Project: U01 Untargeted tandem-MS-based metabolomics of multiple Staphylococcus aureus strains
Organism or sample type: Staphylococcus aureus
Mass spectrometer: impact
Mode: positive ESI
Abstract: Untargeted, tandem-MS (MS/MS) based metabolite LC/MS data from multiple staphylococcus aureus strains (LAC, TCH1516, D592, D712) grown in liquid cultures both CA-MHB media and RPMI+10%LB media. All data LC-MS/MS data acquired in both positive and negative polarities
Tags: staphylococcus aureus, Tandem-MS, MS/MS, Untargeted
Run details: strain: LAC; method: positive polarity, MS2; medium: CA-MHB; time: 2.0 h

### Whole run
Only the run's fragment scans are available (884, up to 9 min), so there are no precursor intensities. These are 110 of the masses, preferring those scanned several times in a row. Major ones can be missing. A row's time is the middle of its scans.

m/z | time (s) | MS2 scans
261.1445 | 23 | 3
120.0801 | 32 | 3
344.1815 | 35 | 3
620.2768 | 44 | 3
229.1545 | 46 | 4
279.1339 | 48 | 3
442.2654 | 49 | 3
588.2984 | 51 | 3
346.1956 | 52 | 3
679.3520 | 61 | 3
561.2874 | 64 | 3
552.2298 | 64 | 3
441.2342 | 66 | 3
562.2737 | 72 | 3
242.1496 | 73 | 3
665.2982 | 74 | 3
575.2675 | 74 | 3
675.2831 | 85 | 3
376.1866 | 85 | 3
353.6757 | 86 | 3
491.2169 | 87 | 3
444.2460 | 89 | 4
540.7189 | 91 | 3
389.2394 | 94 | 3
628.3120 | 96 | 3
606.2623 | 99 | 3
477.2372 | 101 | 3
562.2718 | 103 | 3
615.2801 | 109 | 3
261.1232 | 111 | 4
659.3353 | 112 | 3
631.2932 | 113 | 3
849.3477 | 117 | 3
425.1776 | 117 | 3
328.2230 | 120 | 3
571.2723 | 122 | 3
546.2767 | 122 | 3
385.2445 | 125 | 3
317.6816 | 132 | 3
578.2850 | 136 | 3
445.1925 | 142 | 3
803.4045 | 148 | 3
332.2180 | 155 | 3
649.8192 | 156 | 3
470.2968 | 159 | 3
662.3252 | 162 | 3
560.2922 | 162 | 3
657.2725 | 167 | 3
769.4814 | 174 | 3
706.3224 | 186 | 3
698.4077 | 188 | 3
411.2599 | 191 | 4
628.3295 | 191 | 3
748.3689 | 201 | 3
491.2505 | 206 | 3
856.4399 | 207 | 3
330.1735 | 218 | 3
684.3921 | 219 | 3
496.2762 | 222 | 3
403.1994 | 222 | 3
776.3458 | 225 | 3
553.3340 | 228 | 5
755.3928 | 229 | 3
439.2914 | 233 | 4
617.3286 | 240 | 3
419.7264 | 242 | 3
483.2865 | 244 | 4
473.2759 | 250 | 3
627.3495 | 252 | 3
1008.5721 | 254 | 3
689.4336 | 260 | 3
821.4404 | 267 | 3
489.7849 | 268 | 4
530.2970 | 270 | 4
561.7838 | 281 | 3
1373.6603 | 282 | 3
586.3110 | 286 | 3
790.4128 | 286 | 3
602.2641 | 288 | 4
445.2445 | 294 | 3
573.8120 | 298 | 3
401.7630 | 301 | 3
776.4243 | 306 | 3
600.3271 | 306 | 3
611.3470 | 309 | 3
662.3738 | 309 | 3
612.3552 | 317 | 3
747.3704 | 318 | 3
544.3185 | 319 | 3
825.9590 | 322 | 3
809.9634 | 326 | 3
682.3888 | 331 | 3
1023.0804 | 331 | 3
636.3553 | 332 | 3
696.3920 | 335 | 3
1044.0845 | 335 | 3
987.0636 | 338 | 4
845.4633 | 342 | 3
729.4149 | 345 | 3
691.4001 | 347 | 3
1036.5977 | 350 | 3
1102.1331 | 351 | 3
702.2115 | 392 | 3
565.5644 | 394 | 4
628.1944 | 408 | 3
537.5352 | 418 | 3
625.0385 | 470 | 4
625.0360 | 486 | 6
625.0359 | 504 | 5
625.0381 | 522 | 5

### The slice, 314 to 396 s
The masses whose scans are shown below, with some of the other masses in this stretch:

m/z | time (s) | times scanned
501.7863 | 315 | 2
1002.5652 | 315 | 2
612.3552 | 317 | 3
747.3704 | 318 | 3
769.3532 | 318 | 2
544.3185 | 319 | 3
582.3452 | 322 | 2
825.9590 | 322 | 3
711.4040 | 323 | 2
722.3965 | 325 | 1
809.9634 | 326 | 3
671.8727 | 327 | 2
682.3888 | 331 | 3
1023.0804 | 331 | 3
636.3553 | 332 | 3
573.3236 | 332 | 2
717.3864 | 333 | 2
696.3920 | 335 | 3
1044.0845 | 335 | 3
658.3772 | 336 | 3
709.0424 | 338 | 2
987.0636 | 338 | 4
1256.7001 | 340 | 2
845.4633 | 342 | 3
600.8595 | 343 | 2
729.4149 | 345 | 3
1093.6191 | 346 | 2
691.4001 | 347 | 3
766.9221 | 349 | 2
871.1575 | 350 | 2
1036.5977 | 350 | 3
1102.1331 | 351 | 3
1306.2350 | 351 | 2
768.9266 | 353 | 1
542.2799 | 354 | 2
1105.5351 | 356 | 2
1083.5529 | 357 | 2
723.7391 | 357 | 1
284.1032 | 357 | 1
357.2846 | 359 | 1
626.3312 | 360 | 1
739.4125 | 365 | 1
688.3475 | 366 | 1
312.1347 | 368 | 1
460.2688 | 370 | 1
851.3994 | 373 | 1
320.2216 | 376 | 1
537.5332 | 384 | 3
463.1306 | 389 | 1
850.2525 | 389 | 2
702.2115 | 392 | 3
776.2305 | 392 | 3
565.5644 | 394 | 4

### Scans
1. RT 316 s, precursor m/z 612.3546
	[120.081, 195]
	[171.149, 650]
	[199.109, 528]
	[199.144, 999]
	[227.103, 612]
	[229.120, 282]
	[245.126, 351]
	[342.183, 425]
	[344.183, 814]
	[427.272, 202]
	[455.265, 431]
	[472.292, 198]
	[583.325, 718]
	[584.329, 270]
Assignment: Small ions: 120.081 C8H10N+.

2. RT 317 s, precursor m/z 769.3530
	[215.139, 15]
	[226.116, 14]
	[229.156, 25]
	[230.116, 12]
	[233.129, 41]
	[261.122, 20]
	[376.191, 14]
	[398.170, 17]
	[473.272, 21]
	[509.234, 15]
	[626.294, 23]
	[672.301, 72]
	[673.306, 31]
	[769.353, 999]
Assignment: Likely formula C39H50N6O9 ([M+Na]+, ion C39H50N6NaO9+). Confidence 0.90. Class: Polypeptides. Another ion of the same compound would help confirm this.

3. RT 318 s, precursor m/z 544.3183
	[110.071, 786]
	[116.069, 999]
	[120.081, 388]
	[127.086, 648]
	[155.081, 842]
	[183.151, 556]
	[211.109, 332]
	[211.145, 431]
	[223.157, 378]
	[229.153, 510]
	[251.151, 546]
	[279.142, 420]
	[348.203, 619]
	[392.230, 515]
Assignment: Small ions: 120.081 C8H10N+, 116.069 C5H10NO2+.

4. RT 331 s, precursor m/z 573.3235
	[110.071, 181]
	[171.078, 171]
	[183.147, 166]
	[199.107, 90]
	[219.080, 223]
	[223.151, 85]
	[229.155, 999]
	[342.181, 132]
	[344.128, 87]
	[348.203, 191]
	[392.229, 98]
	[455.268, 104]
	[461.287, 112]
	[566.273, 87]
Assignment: Assigned ions: 229.155 C11H21N2O3+, 219.080 C16H11O+. Ion formula probably C25H45N6O9+. Confidence 0.51.

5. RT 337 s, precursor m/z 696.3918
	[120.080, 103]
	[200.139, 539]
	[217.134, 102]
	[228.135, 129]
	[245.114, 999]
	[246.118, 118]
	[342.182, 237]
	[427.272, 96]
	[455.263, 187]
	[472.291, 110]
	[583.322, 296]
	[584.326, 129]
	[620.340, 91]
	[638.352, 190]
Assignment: Small ions: 120.080 C8H10N+.

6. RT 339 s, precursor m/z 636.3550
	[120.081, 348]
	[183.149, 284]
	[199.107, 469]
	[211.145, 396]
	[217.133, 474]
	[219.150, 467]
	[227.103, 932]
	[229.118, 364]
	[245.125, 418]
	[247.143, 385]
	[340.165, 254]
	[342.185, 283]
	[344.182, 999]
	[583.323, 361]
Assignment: Small ions: 120.081 C8H10N+.

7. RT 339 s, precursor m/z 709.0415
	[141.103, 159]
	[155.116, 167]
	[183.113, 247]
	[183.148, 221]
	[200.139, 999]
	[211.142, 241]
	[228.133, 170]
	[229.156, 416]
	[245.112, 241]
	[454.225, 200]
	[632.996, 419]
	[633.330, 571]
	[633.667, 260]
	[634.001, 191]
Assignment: Small ions: 141.103 C7H13N2O+.

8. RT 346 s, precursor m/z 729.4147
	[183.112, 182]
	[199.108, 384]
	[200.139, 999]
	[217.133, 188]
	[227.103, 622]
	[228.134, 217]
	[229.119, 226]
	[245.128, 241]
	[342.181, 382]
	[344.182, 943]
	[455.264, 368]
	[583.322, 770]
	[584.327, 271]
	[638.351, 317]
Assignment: Precursor loses C3H9NO2 to 638.351.

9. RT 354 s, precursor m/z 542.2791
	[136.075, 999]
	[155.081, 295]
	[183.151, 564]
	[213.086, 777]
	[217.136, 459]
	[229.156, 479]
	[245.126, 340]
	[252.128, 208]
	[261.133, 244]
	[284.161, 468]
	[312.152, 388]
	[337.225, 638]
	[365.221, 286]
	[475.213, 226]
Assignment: No annotation.

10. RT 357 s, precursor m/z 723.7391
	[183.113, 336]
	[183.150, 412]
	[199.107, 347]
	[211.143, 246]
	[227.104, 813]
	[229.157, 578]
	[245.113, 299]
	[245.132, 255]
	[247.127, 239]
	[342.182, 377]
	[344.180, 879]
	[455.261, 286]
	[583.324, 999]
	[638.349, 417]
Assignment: No annotation.

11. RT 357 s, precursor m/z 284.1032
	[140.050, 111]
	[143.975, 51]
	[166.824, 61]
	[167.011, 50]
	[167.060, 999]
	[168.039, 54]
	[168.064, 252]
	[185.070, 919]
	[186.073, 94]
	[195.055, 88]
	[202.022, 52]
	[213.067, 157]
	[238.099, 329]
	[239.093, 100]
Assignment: Tentatively 2-(9H-pyrido[3,4-b]indole-3-carbonylamino)propanoic acid, CC(NC(=O)c1cc2c(cn1)[nH]c1ccccc12)C(=O)O (C15H13N3O3, [M+H]+). Confidence 0.51. Class: Indoles and derivatives.
Possible structures for C15H13N3O3 [M+H]+ (probability):
- 2-(9H-pyrido[3,4-b]indole-3-carbonylamino)propanoic acid, CC(NC(=O)c1cc2c(cn1)[nH]c1ccccc12)C(=O)O (0.51)
- CC(NC(=O)c1nccc2c1[nH]c1ccccc12)C(=O)O (in silico) (0.08)
- something else (0.41)

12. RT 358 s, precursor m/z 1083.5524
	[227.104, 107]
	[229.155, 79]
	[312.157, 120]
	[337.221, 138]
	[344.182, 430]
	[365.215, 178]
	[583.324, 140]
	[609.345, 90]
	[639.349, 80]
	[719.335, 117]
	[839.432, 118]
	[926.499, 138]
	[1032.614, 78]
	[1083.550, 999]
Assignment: Not annotated.

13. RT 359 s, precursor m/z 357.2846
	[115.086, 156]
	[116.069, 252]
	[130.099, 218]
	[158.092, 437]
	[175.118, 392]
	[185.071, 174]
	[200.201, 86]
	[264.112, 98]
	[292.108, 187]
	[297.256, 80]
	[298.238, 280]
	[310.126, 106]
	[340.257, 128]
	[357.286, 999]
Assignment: Precursor loses NH3 to 340.257. Assigned product ions: 175.118 C6H15N4O2+, 158.092 C6H12N3O2+. [M+H]+ of C18H36N4O3; probably Arg-C12:0, CCCCCCCCCCCC(=O)NC(CCCNC(=N)N)C(=O)O or a near isomer. Confidence 0.79. Class: Carboxylic acids and derivatives.
Possible structures for C18H36N4O3 [M+H]+ (probability):
- Arg-C12:0, CCCCCCCCCCCC(=O)NC(CCCNC(=N)N)C(=O)O (0.18)
- something else (0.82)

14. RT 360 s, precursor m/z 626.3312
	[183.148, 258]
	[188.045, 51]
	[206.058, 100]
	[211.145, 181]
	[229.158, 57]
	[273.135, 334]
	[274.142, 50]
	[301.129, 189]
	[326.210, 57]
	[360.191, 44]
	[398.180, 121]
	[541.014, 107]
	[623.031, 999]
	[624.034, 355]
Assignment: Likely formula C31H43N7O7 ([M+H]+, ion C31H44N7O7+). Some main peaks are unassigned, so the spectrum may be mixed.

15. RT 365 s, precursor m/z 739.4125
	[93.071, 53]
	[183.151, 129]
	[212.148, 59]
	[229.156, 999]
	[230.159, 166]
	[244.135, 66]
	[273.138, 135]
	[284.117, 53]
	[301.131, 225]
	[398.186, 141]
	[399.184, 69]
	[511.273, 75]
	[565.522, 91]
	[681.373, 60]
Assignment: Likely formula C37H54N8O8 ([M+H]+, ion C37H55N8O8+). A better scan would help confirm this. Confidence 0.76.

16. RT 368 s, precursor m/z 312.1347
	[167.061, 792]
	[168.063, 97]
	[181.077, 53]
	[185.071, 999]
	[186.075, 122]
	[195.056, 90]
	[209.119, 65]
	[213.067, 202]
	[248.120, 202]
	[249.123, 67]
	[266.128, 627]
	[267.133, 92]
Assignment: Precursor loses CH2O2 to 266.128. Tentatively CC(C)C(NC(=O)c1cc2c(cn1)[nH]c1ccccc12)C(=O)O (C17H17N3O3, [M+H]+). Confidence 0.58.
Possible structures for C17H17N3O3 [M+H]+ (probability):
- CC(C)C(NC(=O)c1cc2c(cn1)[nH]c1ccccc12)C(=O)O (0.58)
- CC(C)C(NC(=O)c1nccc2c1[nH]c1ccccc12)C(=O)O (in silico) (0.05)
- something else (0.37)

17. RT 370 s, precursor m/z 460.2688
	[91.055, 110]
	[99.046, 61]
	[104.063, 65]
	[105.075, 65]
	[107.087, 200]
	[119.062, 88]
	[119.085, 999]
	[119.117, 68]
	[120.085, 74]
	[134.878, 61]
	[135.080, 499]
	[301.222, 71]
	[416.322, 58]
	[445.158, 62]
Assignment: Composition C26H38NO6+; not identified further. A better scan would help confirm this. Confidence 0.96.

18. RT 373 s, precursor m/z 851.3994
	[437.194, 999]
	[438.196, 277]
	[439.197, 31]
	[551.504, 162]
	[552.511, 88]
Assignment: Ion formula probably C48H60NaO12+. A better scan would help confirm this. Confidence 0.77.

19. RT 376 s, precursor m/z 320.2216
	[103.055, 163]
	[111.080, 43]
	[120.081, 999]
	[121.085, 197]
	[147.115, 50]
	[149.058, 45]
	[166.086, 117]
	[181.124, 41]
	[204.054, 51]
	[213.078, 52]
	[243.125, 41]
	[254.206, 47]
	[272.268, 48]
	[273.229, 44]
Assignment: Likely Phe-C10:0, CCCCCCCCCC(=O)NC(Cc1ccccc1)C(=O)O (C19H29NO3, [M+H]+). Confidence 0.72. Class: Carboxylic acids and derivatives. A better scan would help confirm this.
Possible structures for C19H29NO3 [M+H]+ (probability):
- Phe-C10:0, CCCCCCCCCC(=O)NC(Cc1ccccc1)C(=O)O (0.72)
- something else (0.28)

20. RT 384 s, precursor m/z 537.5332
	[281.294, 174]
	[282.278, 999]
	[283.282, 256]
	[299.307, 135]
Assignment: Fragments: 282.278 C18H36NO+, 281.294 C18H37N2+. [M+H]+ of C34H68N2O2; a weak lead is N-[2-(hexadecanoylamino)ethyl]hexadecanamide, CCCCCCCCCCCCCCCC(=O)NCCNC(=O)CCCCCCCCCCCCCCC or something close to it. Confidence 0.67. Class: Fatty Acyls.

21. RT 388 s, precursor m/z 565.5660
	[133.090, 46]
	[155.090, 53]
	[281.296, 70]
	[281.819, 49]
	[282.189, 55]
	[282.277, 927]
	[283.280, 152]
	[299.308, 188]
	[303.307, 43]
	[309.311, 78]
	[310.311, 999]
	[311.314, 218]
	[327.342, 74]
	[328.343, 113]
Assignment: [M+H]+ of C36H72N2O2; probably N-[2-(hexadecanoylamino)ethyl]octadecanamide, CCCCCCCCCCCCCCCCCC(=O)NCCNC(=O)CCCCCCCCCCCCCCC or a near isomer. Confidence 0.73. Class: Fatty Acyls. A better scan would help confirm this.

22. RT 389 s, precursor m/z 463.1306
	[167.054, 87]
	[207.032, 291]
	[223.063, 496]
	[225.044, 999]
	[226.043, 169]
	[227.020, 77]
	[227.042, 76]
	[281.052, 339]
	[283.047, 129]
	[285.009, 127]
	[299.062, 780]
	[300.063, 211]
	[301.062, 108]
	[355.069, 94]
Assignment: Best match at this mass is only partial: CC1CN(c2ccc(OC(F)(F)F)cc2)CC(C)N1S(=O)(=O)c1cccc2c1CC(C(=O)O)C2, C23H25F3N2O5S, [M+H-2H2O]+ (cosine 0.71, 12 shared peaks).

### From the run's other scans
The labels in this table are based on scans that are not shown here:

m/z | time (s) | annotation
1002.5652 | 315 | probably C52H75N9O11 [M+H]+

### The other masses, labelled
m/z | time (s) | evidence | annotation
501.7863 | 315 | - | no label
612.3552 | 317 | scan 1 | no label
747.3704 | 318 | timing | probably [M+H]+ of the molecule that gives 769.3532 (C39H50N6O9)
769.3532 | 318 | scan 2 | probably C39H50N6O9 [M+Na]+
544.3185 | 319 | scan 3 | no label
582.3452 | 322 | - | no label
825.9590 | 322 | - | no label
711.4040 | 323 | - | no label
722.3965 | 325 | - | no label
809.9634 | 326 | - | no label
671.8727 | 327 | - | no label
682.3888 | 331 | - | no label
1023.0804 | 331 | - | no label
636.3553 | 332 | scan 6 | no label
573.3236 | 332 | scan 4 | tentatively C25H45N6O9+
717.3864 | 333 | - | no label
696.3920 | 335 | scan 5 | no label
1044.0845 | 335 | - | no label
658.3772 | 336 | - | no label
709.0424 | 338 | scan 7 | no label
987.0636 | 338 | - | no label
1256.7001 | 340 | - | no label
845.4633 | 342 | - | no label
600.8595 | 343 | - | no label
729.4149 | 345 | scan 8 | no label
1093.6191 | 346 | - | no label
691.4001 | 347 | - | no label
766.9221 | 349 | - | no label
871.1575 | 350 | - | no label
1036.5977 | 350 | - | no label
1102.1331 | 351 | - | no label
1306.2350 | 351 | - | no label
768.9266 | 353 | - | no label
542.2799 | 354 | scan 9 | no label
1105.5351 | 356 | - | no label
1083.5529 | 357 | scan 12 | no label
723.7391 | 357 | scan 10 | no label
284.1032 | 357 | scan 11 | tentatively 2-(9H-pyrido[3,4-b]indole-3-carbonylamino)propanoic acid, C15H13N3O3 [M+H]+
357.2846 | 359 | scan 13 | likely Arg-C12:0 or an isomer, C18H36N4O3 [M+H]+
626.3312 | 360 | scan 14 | probably C31H43N7O7 [M+H]+ (the spectrum may be mixed)
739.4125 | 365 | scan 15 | probably C37H54N8O8 [M+H]+
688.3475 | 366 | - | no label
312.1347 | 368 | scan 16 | tentatively CC(C)C(NC(=O)c1cc2c(cn1)[nH]c1ccccc12)C(=O)O, C17H17N3O3 [M+H]+
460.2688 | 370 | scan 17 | probably C26H38NO6+
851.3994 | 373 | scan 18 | tentatively C48H60NaO12+
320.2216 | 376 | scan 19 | likely Phe-C10:0, C19H29NO3 [M+H]+
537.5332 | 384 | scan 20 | tentatively N-[2-(hexadecanoylamino)ethyl]hexadecanamide or an isomer, C34H68N2O2 [M+H]+, usually a lab contaminant
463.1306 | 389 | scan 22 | no label
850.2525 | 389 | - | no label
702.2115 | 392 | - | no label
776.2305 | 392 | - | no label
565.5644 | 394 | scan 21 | likely N-[2-(hexadecanoylamino)ethyl]octadecanamide or an isomer, C36H72N2O2 [M+H]+, usually a lab contaminant

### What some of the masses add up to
- At 318 s, 2 masses probably come from one molecule, C39H50N6O9: 769.3532 [M+Na]+ and 747.3704 [M+H]+.